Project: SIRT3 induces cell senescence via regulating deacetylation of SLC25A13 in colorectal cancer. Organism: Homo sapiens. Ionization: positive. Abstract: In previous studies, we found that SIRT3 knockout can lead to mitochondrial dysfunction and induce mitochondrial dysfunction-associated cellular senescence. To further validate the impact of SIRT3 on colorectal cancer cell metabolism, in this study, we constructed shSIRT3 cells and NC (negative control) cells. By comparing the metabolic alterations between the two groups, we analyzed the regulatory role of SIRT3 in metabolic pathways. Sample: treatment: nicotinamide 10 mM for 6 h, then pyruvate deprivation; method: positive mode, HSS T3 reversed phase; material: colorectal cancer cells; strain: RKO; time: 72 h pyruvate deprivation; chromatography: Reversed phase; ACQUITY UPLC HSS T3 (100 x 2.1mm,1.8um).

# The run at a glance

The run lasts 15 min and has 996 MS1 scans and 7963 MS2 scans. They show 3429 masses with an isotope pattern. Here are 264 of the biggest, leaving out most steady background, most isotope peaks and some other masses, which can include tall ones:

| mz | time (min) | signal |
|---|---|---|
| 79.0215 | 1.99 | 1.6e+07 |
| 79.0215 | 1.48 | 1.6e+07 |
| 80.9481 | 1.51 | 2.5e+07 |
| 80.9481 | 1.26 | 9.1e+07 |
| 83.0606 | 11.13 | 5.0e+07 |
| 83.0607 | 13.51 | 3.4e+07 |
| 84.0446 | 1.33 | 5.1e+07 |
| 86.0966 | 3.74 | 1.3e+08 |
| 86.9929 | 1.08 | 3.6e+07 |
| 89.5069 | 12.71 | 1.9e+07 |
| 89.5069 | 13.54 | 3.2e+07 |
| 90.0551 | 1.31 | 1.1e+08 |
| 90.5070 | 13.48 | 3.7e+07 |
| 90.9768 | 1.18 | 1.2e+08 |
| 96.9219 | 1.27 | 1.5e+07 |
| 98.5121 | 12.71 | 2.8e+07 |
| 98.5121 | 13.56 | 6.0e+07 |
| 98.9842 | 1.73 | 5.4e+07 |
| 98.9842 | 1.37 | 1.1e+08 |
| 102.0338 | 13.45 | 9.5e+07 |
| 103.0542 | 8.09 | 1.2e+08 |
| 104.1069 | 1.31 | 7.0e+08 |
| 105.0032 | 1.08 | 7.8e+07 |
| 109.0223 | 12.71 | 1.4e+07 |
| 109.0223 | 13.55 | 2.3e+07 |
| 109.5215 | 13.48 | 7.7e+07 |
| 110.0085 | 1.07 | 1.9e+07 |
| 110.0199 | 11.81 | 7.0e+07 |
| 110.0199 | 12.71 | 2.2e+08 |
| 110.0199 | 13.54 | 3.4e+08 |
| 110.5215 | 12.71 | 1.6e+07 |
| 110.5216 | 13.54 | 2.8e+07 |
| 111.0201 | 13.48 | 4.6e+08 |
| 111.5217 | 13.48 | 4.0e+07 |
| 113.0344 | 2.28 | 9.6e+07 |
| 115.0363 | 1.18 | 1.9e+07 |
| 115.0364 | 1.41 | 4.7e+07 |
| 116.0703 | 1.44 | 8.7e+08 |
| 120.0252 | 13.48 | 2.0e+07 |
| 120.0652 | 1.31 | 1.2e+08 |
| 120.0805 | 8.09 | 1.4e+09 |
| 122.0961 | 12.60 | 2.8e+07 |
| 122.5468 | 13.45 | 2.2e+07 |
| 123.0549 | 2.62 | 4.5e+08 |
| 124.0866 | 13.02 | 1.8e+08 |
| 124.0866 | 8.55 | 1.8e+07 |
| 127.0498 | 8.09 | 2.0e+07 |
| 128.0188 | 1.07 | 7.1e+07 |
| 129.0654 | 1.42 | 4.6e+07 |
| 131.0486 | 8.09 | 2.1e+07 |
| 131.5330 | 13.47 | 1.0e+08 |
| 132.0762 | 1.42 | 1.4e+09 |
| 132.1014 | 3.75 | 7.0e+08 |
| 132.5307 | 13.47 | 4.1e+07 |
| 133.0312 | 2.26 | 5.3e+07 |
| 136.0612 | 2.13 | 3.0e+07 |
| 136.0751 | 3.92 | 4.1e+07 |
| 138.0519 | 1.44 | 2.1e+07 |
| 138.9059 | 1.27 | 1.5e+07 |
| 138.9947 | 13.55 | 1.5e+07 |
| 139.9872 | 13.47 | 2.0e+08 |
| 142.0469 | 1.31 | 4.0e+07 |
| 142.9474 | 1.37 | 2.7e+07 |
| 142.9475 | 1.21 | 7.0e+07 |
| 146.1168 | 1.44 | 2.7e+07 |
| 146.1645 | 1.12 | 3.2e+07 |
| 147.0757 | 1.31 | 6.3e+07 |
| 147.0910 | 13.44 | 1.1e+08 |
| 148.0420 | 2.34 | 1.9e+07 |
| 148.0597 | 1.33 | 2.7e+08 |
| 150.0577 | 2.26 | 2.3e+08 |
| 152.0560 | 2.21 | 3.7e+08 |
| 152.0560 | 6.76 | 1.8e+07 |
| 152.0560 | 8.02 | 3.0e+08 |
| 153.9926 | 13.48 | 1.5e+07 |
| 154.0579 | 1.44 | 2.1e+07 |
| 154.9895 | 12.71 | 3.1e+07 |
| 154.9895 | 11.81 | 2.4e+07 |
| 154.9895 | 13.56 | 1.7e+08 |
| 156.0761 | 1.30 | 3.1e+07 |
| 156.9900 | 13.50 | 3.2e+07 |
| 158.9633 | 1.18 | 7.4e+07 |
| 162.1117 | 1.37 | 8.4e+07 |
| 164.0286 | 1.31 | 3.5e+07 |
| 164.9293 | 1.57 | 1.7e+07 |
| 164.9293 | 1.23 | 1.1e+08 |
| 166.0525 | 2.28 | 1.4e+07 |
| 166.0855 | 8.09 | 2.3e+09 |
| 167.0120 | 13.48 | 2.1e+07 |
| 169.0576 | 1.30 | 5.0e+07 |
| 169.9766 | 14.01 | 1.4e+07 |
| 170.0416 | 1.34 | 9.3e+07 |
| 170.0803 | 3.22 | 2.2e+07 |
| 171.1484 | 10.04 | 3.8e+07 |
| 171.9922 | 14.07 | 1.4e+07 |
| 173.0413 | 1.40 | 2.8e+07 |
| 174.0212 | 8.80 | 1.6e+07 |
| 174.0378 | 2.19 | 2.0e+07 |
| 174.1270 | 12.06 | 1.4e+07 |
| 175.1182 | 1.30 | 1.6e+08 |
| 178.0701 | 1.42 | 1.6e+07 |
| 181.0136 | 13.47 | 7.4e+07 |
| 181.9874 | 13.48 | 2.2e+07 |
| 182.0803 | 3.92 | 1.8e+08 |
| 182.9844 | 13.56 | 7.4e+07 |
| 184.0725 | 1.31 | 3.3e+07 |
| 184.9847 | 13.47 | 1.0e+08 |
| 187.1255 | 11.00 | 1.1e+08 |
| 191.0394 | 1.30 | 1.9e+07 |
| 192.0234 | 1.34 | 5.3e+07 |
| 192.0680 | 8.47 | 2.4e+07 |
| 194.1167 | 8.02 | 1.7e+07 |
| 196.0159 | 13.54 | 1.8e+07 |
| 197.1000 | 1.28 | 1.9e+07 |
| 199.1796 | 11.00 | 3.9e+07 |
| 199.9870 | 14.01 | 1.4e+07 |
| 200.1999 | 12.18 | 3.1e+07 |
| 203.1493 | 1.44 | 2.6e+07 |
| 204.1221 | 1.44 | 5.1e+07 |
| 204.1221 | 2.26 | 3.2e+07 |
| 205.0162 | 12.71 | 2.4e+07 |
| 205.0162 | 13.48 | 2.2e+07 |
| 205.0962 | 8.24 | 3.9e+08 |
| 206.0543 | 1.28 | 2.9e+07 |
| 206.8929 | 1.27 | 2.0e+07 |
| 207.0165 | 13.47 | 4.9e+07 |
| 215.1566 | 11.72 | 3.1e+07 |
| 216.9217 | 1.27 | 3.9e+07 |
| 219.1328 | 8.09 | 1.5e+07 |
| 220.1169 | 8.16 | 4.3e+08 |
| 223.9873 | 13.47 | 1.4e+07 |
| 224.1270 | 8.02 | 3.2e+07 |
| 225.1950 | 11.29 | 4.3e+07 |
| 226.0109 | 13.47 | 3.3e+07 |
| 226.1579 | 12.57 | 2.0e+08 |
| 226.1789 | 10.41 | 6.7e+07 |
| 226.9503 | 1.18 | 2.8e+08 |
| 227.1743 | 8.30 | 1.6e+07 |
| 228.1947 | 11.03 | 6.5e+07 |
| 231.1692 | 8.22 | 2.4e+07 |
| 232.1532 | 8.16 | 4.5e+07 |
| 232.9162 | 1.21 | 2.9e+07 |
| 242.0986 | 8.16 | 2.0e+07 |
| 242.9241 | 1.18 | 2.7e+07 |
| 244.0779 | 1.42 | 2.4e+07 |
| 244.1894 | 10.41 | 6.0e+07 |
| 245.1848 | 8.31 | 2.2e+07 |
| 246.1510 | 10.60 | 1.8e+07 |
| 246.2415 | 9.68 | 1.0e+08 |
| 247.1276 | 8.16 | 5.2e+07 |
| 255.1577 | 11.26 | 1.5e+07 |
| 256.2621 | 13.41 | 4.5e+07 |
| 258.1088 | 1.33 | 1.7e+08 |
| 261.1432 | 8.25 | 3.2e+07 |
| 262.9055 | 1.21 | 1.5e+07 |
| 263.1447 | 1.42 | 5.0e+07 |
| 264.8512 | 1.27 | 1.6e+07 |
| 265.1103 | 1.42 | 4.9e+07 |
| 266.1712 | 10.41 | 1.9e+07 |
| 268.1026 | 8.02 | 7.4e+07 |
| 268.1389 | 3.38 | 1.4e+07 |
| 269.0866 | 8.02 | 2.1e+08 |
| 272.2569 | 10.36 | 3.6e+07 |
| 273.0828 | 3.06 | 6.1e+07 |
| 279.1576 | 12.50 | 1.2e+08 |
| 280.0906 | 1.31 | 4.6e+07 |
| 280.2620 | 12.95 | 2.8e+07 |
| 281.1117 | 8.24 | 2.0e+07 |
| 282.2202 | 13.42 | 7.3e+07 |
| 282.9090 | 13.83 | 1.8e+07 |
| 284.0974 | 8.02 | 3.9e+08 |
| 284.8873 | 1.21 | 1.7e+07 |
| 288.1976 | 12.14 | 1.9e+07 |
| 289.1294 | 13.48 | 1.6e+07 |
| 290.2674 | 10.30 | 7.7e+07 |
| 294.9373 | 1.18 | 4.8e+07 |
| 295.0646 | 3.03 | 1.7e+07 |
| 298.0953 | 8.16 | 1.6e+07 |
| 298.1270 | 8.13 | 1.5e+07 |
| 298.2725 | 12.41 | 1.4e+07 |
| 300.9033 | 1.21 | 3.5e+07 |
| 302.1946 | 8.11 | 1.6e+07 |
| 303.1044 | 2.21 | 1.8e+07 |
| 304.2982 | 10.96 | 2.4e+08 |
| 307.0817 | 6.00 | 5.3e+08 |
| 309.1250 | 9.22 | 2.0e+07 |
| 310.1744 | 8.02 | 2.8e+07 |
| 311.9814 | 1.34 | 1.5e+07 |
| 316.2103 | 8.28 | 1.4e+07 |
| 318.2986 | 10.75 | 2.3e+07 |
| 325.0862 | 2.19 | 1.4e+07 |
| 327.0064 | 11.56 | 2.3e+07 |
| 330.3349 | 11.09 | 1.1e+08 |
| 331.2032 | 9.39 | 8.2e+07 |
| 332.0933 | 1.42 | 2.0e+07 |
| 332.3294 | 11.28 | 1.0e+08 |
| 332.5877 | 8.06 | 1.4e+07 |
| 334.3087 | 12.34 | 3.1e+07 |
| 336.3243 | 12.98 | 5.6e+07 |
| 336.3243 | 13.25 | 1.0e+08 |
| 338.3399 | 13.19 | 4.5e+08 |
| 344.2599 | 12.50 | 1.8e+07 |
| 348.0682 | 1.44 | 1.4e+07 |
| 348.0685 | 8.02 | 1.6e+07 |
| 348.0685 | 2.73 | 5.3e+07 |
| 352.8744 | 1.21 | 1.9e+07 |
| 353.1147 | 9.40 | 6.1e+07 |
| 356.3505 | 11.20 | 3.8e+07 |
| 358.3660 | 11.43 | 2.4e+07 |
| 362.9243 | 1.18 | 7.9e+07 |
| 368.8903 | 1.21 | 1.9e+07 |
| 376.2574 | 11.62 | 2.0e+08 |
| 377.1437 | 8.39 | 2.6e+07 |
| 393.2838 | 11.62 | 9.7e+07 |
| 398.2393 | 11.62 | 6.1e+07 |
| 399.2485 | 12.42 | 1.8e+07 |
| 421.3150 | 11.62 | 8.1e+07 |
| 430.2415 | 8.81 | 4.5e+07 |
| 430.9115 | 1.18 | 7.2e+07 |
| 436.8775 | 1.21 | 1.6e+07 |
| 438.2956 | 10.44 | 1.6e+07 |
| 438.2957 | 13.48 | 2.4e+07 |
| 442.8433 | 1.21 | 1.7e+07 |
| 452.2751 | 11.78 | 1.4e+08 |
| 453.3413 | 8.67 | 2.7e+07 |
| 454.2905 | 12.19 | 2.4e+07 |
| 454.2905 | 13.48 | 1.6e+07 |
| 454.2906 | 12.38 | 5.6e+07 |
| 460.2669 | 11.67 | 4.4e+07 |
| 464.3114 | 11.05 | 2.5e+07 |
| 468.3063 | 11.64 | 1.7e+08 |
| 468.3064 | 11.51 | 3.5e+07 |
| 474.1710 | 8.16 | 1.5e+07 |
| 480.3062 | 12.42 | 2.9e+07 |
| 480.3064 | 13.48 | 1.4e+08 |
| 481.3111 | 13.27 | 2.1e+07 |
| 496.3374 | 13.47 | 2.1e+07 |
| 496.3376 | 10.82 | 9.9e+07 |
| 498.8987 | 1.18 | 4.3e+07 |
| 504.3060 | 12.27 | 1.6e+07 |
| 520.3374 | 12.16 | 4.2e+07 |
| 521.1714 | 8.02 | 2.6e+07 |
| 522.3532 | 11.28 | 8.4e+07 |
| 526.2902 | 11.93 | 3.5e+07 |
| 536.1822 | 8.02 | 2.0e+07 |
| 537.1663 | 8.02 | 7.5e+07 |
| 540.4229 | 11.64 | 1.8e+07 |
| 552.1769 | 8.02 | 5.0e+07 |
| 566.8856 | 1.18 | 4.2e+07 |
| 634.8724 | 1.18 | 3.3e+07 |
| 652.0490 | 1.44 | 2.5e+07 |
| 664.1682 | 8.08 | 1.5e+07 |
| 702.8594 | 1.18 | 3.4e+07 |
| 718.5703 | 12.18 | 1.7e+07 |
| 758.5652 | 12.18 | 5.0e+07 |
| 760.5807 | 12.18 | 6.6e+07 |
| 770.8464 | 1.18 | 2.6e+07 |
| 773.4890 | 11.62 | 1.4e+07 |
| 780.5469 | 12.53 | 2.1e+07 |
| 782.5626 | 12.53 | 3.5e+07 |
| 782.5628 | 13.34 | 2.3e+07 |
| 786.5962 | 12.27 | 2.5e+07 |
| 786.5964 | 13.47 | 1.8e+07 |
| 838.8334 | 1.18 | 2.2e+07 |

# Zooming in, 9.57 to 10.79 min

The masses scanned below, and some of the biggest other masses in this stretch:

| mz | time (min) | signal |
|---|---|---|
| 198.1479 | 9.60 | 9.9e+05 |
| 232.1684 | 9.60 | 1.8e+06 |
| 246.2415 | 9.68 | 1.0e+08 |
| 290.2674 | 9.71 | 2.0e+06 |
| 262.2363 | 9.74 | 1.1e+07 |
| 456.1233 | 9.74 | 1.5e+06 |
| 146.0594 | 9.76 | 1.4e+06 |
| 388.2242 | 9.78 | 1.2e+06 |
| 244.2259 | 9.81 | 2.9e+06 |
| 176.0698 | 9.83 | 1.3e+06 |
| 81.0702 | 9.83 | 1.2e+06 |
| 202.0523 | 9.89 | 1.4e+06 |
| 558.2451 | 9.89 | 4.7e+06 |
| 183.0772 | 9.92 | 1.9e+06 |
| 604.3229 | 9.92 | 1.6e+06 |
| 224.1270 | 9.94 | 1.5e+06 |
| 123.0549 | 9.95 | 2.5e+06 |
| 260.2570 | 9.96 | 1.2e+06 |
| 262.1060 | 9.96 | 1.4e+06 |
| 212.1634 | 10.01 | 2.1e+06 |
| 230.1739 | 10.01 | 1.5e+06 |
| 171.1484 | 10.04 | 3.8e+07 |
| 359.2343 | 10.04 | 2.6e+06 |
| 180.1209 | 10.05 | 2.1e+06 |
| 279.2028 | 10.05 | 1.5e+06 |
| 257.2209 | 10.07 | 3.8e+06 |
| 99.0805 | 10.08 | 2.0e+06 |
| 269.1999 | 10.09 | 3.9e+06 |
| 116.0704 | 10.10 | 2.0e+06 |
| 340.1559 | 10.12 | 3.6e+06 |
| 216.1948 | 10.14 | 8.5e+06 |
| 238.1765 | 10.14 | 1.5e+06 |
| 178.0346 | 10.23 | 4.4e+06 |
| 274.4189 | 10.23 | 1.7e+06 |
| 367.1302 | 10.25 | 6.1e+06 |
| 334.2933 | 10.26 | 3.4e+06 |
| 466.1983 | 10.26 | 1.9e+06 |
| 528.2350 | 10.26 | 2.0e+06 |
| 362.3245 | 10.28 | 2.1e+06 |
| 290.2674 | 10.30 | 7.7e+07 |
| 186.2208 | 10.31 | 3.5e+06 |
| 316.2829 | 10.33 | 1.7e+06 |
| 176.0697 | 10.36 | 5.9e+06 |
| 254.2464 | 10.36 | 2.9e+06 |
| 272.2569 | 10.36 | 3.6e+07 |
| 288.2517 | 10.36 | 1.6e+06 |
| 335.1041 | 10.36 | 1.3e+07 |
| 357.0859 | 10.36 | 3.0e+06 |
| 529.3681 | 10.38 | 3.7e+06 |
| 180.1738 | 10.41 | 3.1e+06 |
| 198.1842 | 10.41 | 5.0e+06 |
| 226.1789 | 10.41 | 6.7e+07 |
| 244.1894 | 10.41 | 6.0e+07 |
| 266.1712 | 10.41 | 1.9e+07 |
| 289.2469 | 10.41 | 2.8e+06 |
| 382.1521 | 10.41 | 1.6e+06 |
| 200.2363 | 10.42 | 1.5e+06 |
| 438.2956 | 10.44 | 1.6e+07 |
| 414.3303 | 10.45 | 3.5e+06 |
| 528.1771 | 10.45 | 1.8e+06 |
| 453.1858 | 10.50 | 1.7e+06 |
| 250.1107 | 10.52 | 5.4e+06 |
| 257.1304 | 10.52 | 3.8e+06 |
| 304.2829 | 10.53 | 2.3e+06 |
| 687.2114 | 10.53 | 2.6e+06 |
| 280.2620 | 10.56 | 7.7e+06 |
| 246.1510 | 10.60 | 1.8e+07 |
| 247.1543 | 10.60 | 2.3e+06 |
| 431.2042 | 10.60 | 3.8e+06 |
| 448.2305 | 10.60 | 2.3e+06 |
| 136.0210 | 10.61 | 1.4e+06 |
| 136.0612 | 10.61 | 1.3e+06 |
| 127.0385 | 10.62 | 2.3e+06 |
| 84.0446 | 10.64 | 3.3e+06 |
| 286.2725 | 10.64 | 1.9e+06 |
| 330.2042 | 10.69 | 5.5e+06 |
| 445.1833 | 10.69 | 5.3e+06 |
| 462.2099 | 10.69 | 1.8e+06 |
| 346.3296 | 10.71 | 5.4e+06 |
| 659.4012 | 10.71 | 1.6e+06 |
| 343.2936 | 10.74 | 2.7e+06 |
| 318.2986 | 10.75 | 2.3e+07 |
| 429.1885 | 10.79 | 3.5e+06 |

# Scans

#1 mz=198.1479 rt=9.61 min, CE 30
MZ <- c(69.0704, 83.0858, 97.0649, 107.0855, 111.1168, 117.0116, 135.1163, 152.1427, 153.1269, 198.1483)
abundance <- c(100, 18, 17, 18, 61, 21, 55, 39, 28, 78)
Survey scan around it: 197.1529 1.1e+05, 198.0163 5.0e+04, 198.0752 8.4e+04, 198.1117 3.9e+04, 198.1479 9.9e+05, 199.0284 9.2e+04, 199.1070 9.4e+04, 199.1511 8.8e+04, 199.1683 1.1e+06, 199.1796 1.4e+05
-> Ion formula C11H20NO2+; adduct and structure open. Confidence 1.00.
Candidates, with the chance of each: azacyclododecane-2,12-dione, O=C1CCCCCCCCCC(=O)N1 as [M+H]+ (0.09); 11-amino-11-oxoundecanoic acid, NC(=O)CCCCCCCCCC(=O)O as [M+H-H2O]+ (in silico) (0.03); none of these (0.88)

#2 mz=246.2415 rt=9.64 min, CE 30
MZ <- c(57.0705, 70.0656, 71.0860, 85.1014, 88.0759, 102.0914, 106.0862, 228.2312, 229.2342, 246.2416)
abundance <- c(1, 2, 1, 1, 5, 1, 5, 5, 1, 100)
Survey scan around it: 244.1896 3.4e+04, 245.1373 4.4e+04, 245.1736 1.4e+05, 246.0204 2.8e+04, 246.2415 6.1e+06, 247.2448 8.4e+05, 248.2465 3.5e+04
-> Ion formula C14H32NO2+; adduct and structure open. Confidence 1.00.

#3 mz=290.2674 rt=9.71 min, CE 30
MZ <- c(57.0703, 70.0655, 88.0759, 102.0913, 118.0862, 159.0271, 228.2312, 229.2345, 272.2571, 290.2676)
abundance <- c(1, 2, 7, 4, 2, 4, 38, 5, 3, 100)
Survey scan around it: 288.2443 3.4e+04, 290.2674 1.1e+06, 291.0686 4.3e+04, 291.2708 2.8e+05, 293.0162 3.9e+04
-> Fragments: 272.2571 C16H34NO2+, 228.2312 C14H30NO+, 102.0913 C5H12NO+, 88.0759 C4H10NO+. Likely formula C16H35NO3 ([M+H]+, ion C16H36NO3+). Confidence 0.79.
Candidates for C16H35NO3 [M+H]+, with the chance of each: N,N-bis(2-hydroxyethyl)dodecan-1-amine oxide, CCCCCCCCCCCC[N+]([O-])(CCO)CCO (0.23); 2-[decyl-[2-(2-hydroxyethoxy)ethyl]amino]ethanol, CCCCCCCCCCN(CCO)CCOCCO (0.21); 1-[bis(2-hydroxyethyl)amino]dodecan-2-ol, CCCCCCCCCCC(O)CN(CCO)CCO (0.05); none of these (0.51)

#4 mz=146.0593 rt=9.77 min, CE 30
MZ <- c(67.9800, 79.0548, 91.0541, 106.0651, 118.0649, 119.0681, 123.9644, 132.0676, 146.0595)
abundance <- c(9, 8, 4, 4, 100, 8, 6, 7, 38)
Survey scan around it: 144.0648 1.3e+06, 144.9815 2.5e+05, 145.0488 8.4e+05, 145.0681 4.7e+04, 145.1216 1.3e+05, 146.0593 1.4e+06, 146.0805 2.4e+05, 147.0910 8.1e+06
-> Peaks explained: 118.0649 C8H8N+, 79.0548 C6H7+. Ion formula C9H8NO+; adduct and structure open. Confidence 1.00.

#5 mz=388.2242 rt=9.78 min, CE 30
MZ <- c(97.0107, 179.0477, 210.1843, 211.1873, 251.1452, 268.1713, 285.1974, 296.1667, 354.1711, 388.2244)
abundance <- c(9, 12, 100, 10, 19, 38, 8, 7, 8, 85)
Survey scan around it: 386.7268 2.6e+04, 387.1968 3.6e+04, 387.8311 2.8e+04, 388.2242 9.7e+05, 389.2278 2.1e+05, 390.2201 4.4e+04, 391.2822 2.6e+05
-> No formula scored well. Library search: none.

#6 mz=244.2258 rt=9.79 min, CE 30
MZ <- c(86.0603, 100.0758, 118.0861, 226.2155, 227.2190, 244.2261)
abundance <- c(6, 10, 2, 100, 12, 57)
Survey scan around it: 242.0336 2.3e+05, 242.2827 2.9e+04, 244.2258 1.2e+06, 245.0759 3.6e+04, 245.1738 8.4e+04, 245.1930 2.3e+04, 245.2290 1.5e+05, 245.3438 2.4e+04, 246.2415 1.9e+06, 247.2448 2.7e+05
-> Likely formula C14H29NO2 ([M+H]+, ion C14H30NO2+). Confidence 0.95.

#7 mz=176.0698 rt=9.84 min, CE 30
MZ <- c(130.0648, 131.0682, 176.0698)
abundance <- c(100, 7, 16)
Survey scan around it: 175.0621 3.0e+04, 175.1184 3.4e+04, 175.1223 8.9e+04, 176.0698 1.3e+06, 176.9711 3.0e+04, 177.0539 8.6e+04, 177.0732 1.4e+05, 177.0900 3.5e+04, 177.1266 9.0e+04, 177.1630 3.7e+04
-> Mass differences fit CH2O2 to 130.0648. [M+H]+ of C10H9NO2; best candidate, uncertain: Indole-3-acetic acid, O=C(O)Cc1c[nH]c2ccccc12. Confidence 0.64.
Candidates for C10H9NO2 [M+H]+, with the chance of each: Indole-3-acetic acid, O=C(O)Cc1c[nH]c2ccccc12 (0.64); none of these (0.36)

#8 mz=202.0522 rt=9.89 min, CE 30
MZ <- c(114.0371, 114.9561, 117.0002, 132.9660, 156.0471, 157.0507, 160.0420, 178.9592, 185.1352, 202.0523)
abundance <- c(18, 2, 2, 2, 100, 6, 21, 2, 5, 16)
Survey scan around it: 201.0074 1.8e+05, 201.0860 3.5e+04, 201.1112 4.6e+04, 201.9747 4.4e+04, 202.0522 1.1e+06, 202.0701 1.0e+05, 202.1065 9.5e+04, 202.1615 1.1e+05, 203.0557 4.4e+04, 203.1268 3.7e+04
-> Fragment formulas: 160.0420 C6H10NO2S+, 156.0471 C7H10NOS+, 114.0371 C5H8NS+. Likely formula C8H11NO3S ([M+H]+, ion C8H12NO3S+). Confidence 0.78.

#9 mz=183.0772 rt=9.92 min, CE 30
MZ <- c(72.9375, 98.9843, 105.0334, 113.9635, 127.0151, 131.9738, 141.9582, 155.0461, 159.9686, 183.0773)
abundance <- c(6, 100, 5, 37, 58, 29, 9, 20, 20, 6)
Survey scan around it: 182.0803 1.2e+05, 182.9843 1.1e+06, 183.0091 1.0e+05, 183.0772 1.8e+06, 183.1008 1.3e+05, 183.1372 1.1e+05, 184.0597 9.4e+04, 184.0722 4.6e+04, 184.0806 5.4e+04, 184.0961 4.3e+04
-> Fragments: 155.0461 C4H12O4P+, 127.0151 C2H8O4P+, 98.9843 H4O4P+. Triethyl phosphate, CCOP(=O)(OCC)OCC; C6H15O4P, [M+H]+. No standard was run. Confidence 0.96. Class: Organic phosphoric acids and derivatives.
Candidates for C6H15O4P [M+H]+, with the chance of each: Triethyl phosphate, CCOP(=O)(OCC)OCC (0.96); none of these (0.04)

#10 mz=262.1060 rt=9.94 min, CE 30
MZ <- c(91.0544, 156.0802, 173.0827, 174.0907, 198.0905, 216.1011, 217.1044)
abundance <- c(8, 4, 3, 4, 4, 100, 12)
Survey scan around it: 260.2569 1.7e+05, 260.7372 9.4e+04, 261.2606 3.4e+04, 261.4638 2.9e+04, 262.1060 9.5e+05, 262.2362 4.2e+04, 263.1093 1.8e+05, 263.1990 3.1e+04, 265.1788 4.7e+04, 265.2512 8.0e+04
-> Fragments: 216.1011 C13H14NO2+, 156.0802 C11H10N+, 91.0544 C7H7+. Likely formula C14H15NO4 ([M+H]+, ion C14H16NO4+). Confidence 0.97.

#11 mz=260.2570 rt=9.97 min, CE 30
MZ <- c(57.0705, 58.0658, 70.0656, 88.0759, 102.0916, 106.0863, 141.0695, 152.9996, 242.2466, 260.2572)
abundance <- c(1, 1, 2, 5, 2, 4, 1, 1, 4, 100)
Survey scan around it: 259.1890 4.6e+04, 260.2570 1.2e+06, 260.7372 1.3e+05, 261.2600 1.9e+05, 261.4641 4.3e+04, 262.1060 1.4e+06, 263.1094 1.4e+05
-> Fragments: 242.2466 C15H32NO+, 57.0705 C4H9+. Ion formula C15H34NO2+; adduct and structure open. Confidence 1.00.

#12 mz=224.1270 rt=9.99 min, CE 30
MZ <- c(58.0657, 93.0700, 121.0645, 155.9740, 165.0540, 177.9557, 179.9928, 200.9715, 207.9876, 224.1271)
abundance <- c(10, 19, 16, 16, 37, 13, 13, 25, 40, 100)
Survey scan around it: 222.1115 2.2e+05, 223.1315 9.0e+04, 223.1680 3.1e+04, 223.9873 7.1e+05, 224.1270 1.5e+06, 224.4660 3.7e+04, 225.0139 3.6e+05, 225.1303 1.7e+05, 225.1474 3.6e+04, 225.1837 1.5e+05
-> Mass differences fit C3H9N to 165.0540. Best ion formula, uncertain: C12H18NO3+. A better scan would help confirm this.

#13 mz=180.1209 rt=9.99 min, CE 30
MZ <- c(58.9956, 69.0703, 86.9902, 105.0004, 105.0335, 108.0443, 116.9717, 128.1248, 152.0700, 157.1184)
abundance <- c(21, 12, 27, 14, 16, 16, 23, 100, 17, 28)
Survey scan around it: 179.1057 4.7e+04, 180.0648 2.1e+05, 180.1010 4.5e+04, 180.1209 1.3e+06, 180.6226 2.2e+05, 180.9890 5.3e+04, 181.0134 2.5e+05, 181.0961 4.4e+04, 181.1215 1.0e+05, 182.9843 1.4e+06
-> No formula scored well. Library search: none.

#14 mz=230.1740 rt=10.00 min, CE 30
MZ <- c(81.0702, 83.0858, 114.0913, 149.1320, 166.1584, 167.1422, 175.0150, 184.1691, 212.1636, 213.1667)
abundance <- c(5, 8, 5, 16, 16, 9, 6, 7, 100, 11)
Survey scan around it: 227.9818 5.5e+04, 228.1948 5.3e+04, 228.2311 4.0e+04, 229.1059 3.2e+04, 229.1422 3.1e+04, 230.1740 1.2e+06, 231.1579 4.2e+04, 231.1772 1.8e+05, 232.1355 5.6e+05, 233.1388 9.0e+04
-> Assigned ions: 212.1636 C12H22NO2+, 167.1422 C11H19O+, 166.1584 C11H20N+, 149.1320 C11H17+. Likely formula C12H23NO3 ([M+H]+, ion C12H24NO3+). Confidence 0.97. Class: Fatty Acyls.
Candidates for C12H23NO3 [M+H]+, with the chance of each: 12-amino-12-oxododecanoic acid, NC(=O)CCCCCCCCCCC(=O)O (in silico) (0.21); none of these (0.79)

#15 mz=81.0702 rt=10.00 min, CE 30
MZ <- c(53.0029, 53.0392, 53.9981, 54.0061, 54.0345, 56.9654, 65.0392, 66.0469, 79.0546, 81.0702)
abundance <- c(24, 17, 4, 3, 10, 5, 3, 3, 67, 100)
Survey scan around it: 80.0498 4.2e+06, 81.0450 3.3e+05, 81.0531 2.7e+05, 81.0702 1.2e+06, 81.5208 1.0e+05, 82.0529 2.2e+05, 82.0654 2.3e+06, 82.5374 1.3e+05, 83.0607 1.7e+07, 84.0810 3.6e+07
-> Mass differences fit C2H4 to 53.0392. Low-mass fragments fit 79.0546 C6H7+. No formula scored well. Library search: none.

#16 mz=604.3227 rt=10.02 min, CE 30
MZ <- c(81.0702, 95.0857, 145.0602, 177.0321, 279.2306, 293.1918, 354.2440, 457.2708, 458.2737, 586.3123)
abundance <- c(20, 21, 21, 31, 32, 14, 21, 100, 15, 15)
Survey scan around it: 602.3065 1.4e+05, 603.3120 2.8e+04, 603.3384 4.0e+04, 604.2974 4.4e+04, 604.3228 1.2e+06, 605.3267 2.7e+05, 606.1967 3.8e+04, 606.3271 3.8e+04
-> Fragment formulas: 177.0321 C5H9N2O3S+, 145.0602 C5H9N2O3+, 95.0857 C7H11+, 81.0702 C6H9+. Best ion formula, uncertain: C28H50N3O9S+. Confidence 0.54.

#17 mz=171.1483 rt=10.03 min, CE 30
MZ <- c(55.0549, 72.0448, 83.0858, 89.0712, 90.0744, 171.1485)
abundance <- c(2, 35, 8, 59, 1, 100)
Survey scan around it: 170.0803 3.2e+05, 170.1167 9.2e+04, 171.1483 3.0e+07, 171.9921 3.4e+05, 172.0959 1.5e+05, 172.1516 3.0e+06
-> Likely formula C9H18N2O ([M+H]+, ion C9H19N2O+). Confidence 0.91.
Candidates for C9H18N2O [M+H]+, with the chance of each: 3-Cyclohexyl-1,1-dimethylurea, CN(C)C(=O)NC1CCCCC1 (0.28); none of these (0.72)

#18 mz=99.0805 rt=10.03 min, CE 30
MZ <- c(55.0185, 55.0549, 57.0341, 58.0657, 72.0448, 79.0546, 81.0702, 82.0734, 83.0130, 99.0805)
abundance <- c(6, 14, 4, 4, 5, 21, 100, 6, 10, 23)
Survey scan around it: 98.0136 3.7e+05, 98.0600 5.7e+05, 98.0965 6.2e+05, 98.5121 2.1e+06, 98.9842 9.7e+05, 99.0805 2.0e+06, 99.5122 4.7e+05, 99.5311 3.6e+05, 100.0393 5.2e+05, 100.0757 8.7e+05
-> Mass differences fit H2O to 81.0702. Fragments: 81.0702 C6H9+, 57.0341 C3H5O+, 55.0549 C4H7+, 55.0185 C3H3O+. Likely formula C6H10O ([M+H]+, ion C6H11O+). Confidence 0.78. The spectrum may be mixed.
Candidates for C6H10O [M+H]+, with the chance of each: Cyclohexanone, O=C1CCCCC1 (0.25); 3-methylcyclopentanone, CC1CCC(=O)C1 (0.08); 4-hexen-3-one, CC=CC(=O)CC (0.07); none of these (0.60)

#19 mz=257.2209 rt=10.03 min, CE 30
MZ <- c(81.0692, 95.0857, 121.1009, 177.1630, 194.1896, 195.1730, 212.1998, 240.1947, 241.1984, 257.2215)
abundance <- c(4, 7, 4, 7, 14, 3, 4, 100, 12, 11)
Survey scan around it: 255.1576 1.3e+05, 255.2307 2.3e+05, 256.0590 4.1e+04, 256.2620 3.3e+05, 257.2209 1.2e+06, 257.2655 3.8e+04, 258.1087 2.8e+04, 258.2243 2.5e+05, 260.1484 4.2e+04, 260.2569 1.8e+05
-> Mass differences fit NH3 to 240.1947. Assigned product ions: 240.1947 C14H26NO2+, 212.1998 C13H26NO+, 194.1896 C13H24N+, 177.1630 C13H21+, 121.1009 C9H13+, 95.0857 C7H11+. Likely formula C14H28N2O2 ([M+H]+, ion C14H29N2O2+). Confidence 0.79.
Candidates, with the chance of each: tetradecanediamide, NC(=O)CCCCCCCCCCCCC(N)=O as [M+H]+ (0.44); 13-cyanotridecanoic acid, N#CCCCCCCCCCCCCC(=O)O as [M+NH4]+ (0.07); none of these (0.49)

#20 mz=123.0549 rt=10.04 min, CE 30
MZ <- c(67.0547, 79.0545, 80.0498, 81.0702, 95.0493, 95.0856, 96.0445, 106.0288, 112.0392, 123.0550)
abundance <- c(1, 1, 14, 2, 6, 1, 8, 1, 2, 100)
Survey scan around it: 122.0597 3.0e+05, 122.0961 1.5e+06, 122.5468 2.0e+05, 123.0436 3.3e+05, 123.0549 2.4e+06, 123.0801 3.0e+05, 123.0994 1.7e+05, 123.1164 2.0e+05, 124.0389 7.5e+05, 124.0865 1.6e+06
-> Mass differences fit HCN to 96.0445, HNCO to 80.0498. Assigned product ions: 106.0288 C6H4NO+, 96.0445 C5H6NO+, 80.0498 C5H6N+, 67.0547 C5H7+. [M+H]+ of C6H6N2O; best candidate, uncertain: Nicotinamide, NC(=O)c1cccnc1. Confidence 0.57.
Candidates for C6H6N2O [M+H]+, with the chance of each: Nicotinamide, NC(=O)c1cccnc1 (0.57); none of these (0.43)

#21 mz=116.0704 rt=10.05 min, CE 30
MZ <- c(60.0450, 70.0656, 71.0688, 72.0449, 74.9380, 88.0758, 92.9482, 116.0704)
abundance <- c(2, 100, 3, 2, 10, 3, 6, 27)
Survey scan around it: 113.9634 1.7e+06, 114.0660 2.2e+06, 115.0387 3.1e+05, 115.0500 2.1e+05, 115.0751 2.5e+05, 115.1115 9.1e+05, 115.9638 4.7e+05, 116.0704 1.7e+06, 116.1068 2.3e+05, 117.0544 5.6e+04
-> Mass differences fit CH2O2 to 70.0656. [M+H]+ of C5H9NO2; best candidate, uncertain: Proline, O=C(O)C1CCCN1. Confidence 0.62.
Candidates for C5H9NO2 [M+H]+, with the chance of each: Proline, O=C(O)C1CCCN1 (0.62); 2-(prop-1-enylamino)acetic acid, CC=CNCC(=O)O (0.03); none of these (0.35)

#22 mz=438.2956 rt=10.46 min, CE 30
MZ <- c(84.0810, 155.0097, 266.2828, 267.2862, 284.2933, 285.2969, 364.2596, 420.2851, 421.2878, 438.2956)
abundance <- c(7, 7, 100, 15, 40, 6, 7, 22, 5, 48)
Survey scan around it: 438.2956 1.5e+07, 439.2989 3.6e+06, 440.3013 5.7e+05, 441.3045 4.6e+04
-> Fragments: 364.2596 C18H39NO4P+, 155.0097 C3H8O5P+, 84.0810 C5H10N+. Ion formula C21H45NO6P+; adduct and structure open.

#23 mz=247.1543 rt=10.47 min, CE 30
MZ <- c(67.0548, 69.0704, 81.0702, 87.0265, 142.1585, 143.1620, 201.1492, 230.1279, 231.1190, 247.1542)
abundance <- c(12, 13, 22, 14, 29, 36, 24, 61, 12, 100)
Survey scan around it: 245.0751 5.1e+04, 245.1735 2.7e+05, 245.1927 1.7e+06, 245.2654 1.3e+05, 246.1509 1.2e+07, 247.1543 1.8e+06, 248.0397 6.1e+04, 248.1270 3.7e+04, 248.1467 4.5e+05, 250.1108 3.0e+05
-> Mass differences fit NH3 to 230.1279, CH2O2 to 201.1492. Ion formula C12H24NO2S+; adduct and structure open. The selected precursor is its M+1 isotope peak.

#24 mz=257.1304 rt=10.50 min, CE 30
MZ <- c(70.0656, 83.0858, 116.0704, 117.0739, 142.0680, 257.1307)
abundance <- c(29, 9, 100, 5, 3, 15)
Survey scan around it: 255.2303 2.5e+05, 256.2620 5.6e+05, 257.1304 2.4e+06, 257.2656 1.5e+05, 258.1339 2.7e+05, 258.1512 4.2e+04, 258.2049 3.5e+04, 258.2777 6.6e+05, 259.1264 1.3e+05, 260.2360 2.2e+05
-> Peaks explained: 116.0704 C5H10NO2+, 83.0858 C6H11+, 70.0656 C4H8N+. Likely formula C12H20N2O2S ([M+H]+, ion C12H21N2O2S+). Confidence 0.85. Class: Carboxylic acids and derivatives.
Candidates for C12H20N2O2S [M+H]+, with the chance of each: 1-(cyclohexylcarbamothioyl)pyrrolidine-2-carboxylic acid, O=C(O)C1CCCN1C(=S)NC1CCCCC1 (0.27); none of these (0.73)

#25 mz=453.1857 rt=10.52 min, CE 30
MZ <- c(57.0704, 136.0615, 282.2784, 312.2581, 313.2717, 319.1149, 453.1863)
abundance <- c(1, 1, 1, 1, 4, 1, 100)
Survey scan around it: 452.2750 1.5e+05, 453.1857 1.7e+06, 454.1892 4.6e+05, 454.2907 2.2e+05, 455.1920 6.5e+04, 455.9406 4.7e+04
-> Ion formula C24H30NaO7+; adduct and structure open. Another ion of the same compound would help confirm this.

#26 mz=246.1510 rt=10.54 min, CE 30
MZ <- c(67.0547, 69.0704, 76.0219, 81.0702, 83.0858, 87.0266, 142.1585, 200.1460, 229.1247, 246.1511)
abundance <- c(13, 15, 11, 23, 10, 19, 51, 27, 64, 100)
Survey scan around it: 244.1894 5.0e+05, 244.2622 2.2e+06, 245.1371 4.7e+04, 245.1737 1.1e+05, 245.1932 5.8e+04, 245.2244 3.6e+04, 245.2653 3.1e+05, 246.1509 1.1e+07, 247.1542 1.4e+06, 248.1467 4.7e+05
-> Mass differences fit NH3 to 229.1247, CH2O2 to 200.1460. [M+H]+ of C12H23NO2S, probably 2-octyl-1,3-thiazolidine-4-carboxylic acid, CCCCCCCCC1NC(C(=O)O)CS1. Confidence 0.70.
Candidates for C12H23NO2S [M+H]+, with the chance of each: 2-octyl-1,3-thiazolidine-4-carboxylic acid, CCCCCCCCC1NC(C(=O)O)CS1 (0.70); none of these (0.30)

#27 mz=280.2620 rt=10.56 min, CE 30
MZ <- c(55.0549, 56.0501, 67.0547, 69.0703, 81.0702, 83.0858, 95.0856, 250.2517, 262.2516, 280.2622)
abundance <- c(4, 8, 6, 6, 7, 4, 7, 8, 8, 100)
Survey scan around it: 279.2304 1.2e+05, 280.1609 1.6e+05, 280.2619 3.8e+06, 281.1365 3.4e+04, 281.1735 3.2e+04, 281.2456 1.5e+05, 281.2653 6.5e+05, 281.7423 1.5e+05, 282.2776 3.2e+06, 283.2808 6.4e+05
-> Mass differences fit H2O to 262.2516, CH2O to 250.2517. Peaks explained: 262.2516 C18H32N+, 250.2517 C17H32N+, 95.0856 C7H11+, 81.0702 C6H9+, 69.0703 C5H9+, 56.0501 C3H6N+. A weak lead: SPB 18:2;O2, C18H35NO2, [M+H-H2O]+. Confidence 0.67.

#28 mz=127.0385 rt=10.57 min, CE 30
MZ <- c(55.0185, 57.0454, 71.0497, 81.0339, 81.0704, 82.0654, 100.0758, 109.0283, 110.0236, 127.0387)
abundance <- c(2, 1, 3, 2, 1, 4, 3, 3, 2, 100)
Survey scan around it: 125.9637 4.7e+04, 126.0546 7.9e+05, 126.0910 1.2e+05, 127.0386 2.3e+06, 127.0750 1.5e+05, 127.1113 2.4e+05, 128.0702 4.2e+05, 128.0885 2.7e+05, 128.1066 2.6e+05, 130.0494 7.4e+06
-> Mass differences fit H2O to 109.0283, CH2O2 to 81.0339. Low-mass fragments fit 109.0283 C6H5O2+, 81.0339 C5H5O+. No formula scored well. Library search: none.

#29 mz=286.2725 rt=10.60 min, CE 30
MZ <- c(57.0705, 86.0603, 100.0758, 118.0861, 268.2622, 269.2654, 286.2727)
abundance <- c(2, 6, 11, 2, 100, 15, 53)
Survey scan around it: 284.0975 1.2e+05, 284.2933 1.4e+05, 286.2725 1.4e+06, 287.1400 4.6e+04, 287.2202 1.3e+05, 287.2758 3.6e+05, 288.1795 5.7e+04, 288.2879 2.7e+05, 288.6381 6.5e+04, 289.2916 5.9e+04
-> Mass differences fit H2O to 268.2622. Fragments: 268.2622 C17H34NO+, 100.0758 C5H10NO+, 86.0603 C4H8NO+. Likely formula C17H35NO2 ([M+H]+, ion C17H36NO2+). Confidence 0.88.

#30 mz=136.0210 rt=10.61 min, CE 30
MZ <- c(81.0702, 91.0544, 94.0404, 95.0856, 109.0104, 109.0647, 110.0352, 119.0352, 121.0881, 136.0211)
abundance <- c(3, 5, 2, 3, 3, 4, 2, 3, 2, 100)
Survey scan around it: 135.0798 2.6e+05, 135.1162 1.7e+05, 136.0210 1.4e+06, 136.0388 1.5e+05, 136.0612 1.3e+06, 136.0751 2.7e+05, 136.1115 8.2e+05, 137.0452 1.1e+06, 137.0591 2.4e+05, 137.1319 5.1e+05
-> Mass differences fit HCN to 109.0104. Ion formula C7H6NS+; adduct and structure open. A better scan would help confirm this. The spectrum may be mixed.

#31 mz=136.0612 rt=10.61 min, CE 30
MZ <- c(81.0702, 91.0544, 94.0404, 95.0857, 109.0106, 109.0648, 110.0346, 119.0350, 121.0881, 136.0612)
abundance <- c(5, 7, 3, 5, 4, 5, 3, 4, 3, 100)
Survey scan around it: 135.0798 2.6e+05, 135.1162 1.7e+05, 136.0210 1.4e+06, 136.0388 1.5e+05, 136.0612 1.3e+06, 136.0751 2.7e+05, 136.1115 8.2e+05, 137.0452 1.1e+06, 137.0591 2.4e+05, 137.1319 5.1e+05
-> Mass differences fit NH3 to 119.0350. Assigned ions: 119.0350 C5H3N4+, 94.0404 C4H4N3+. Ion formula C5H6N5+; adduct and structure open. The spectrum may be mixed.

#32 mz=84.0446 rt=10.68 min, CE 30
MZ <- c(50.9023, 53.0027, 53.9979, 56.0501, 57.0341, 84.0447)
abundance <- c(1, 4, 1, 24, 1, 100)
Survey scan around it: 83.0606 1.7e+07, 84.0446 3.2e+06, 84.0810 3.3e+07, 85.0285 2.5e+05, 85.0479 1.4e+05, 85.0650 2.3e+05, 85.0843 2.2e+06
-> Mass differences fit CO to 56.0501. No formula scored well. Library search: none. The spectrum may be mixed.

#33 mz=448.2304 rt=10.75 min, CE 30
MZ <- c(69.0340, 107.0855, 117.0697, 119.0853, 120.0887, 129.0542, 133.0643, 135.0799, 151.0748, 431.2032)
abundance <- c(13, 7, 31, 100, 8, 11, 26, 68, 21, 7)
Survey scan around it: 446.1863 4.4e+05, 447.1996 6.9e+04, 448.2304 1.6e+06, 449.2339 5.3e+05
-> Likely formula C24H30O7 ([M+NH4]+, ion C24H34NO7+). Confidence 0.75.

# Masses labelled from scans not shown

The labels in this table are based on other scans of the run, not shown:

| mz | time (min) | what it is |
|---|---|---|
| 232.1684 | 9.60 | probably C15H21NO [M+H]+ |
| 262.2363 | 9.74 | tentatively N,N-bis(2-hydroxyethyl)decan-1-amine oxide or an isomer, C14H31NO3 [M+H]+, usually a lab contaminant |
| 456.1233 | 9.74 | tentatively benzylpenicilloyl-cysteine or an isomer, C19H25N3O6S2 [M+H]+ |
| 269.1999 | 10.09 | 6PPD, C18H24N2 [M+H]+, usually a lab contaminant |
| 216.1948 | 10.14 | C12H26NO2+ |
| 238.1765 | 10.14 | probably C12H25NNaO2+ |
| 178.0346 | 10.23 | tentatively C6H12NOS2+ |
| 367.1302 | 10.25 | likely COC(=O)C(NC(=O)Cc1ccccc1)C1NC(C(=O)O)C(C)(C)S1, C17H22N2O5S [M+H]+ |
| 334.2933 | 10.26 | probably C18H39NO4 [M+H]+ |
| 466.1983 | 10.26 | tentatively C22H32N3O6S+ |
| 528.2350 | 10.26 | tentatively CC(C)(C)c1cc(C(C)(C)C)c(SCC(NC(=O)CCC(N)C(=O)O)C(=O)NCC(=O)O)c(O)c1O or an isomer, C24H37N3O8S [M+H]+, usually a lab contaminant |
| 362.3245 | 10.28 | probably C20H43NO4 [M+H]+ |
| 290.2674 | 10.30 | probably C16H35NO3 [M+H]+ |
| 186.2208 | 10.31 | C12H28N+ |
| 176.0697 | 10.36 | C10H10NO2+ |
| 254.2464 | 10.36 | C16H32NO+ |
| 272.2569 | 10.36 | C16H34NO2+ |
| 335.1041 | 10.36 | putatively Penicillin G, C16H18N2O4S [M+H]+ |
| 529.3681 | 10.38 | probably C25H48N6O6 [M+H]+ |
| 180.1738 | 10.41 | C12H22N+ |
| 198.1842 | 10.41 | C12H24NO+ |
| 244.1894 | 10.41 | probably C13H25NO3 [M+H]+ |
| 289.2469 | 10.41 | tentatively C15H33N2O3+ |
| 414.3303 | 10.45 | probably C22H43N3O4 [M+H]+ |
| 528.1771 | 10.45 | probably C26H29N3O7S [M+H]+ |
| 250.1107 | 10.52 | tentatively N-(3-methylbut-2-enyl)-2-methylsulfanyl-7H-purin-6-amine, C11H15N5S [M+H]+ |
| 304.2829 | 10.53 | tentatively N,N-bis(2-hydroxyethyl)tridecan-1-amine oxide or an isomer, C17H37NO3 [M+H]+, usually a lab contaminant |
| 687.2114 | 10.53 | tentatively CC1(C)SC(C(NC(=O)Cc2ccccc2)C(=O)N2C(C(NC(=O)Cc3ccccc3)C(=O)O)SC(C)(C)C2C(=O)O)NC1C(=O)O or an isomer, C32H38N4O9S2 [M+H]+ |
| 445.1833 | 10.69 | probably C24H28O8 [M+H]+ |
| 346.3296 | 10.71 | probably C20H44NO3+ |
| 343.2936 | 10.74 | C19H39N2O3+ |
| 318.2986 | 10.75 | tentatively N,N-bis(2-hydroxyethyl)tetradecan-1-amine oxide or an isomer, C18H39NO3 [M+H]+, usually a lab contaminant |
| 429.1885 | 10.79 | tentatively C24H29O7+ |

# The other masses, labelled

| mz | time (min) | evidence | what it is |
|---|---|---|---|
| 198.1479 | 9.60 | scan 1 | C11H20NO2+ |
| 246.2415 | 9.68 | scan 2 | C14H32NO2+ |
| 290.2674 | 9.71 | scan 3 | probably C16H35NO3 [M+H]+ |
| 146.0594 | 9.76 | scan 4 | C9H8NO+ |
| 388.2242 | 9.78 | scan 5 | unknown |
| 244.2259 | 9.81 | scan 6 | probably C14H29NO2 [M+H]+ |
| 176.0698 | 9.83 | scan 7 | tentatively Indole-3-acetic acid, C10H9NO2 [M+H]+ |
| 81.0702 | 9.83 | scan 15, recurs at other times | unknown (perhaps background, or a peak's tail) |
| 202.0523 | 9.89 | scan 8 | probably C8H11NO3S [M+H]+ |
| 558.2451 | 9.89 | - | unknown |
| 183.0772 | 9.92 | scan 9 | Triethyl phosphate, C6H15O4P [M+H]+, usually a lab contaminant |
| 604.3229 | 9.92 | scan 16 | tentatively C28H50N3O9S+ |
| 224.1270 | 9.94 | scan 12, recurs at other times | tentatively C12H18NO3+ (perhaps background, or a peak's tail) |
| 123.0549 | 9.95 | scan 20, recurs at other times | tentatively Nicotinamide, C6H6N2O [M+H]+ (perhaps background, or a peak's tail) |
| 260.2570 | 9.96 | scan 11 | C15H34NO2+ |
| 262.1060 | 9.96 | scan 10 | probably C14H15NO4 [M+H]+ |
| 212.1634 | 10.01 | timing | probably [M+H-H2O]+ of the molecule that gives 230.1739 (C12H23NO3) |
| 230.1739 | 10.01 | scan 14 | probably C12H23NO3 [M+H]+ |
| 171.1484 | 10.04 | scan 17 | probably C9H18N2O [M+H]+ |
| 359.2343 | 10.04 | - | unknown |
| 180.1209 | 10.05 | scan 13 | unknown |
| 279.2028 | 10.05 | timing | probably [M+Na]+ of the molecule that gives 257.2209 (C14H28N2O2) |
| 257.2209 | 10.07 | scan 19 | probably C14H28N2O2 [M+H]+ |
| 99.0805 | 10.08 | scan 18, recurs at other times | probably C6H10O [M+H]+ (the spectrum may be mixed) (perhaps background, or a peak's tail) |
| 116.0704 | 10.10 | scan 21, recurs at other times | tentatively Proline, C5H9NO2 [M+H]+ (perhaps background, or a peak's tail) |
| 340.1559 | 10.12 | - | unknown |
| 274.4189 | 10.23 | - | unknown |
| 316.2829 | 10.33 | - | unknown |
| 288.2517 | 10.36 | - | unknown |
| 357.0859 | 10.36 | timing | probably [M+Na]+ of the molecule that gives 335.1041 (putatively Penicillin G) |
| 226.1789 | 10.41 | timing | probably [M+H-H2O]+ of the molecule that gives 244.1894 (C13H25NO3) |
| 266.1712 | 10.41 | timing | probably [M+Na]+ of the molecule that gives 244.1894 (C13H25NO3) |
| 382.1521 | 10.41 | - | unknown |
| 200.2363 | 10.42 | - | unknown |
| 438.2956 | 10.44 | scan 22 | probably C21H45NO6P+ |
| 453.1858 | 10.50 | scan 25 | probably C24H30NaO7+ |
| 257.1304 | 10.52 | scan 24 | probably C12H20N2O2S [M+H]+ |
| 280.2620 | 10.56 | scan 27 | tentatively SPB 18:2;O2, C18H35NO2 [M+H-H2O]+ |
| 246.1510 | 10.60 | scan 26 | likely 2-octyl-1,3-thiazolidine-4-carboxylic acid, C12H23NO2S [M+H]+ |
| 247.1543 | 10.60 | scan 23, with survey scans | probably an isotope peak of 246.1510 |
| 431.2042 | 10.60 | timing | probably [M+H]+ of the molecule that gives 448.2305 (C24H30O7) |
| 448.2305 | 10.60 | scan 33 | probably C24H30O7 [M+NH4]+ |
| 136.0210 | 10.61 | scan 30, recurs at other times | probably C7H6NS+ (the spectrum may be mixed) (perhaps background, or a peak's tail) |
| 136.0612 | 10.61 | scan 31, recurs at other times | probably C5H6N5+ (the spectrum may be mixed) (perhaps background, or a peak's tail) |
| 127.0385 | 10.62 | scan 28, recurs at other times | unknown (perhaps background, or a peak's tail) |
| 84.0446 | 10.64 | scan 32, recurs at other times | unknown (perhaps background, or a peak's tail) |
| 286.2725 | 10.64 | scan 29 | probably C17H35NO2 [M+H]+ |
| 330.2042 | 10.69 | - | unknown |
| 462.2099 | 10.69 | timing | probably [M+NH4]+ of the molecule that gives 445.1833 (C24H28O8) |
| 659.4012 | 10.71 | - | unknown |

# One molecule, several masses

- At 10.01 min, 2 masses probably come from one molecule, C12H23NO3: 230.1739 [M+H]+ and 212.1634 [M+H-H2O]+.
- At 10.07 min, 2 masses probably come from one molecule, C14H28N2O2: 257.2209 [M+H]+ and 279.2028 [M+Na]+.
- At 10.36 min, 2 masses probably come from one molecule, putatively Penicillin G (C16H18N2O4S): 335.1041 [M+H]+ and 357.0859 [M+Na]+.
- At 10.41 min, 3 masses probably come from one molecule, C13H25NO3: 244.1894 [M+H]+, 266.1712 [M+Na]+ and 226.1789 [M+H-H2O]+.
- At 10.60 min, 2 masses probably come from one molecule, C24H30O7: 448.2305 [M+NH4]+ and 431.2042 [M+H]+.
- At 10.69 min, 2 masses probably come from one molecule, C24H28O8: 445.1833 [M+H]+ and 462.2099 [M+NH4]+.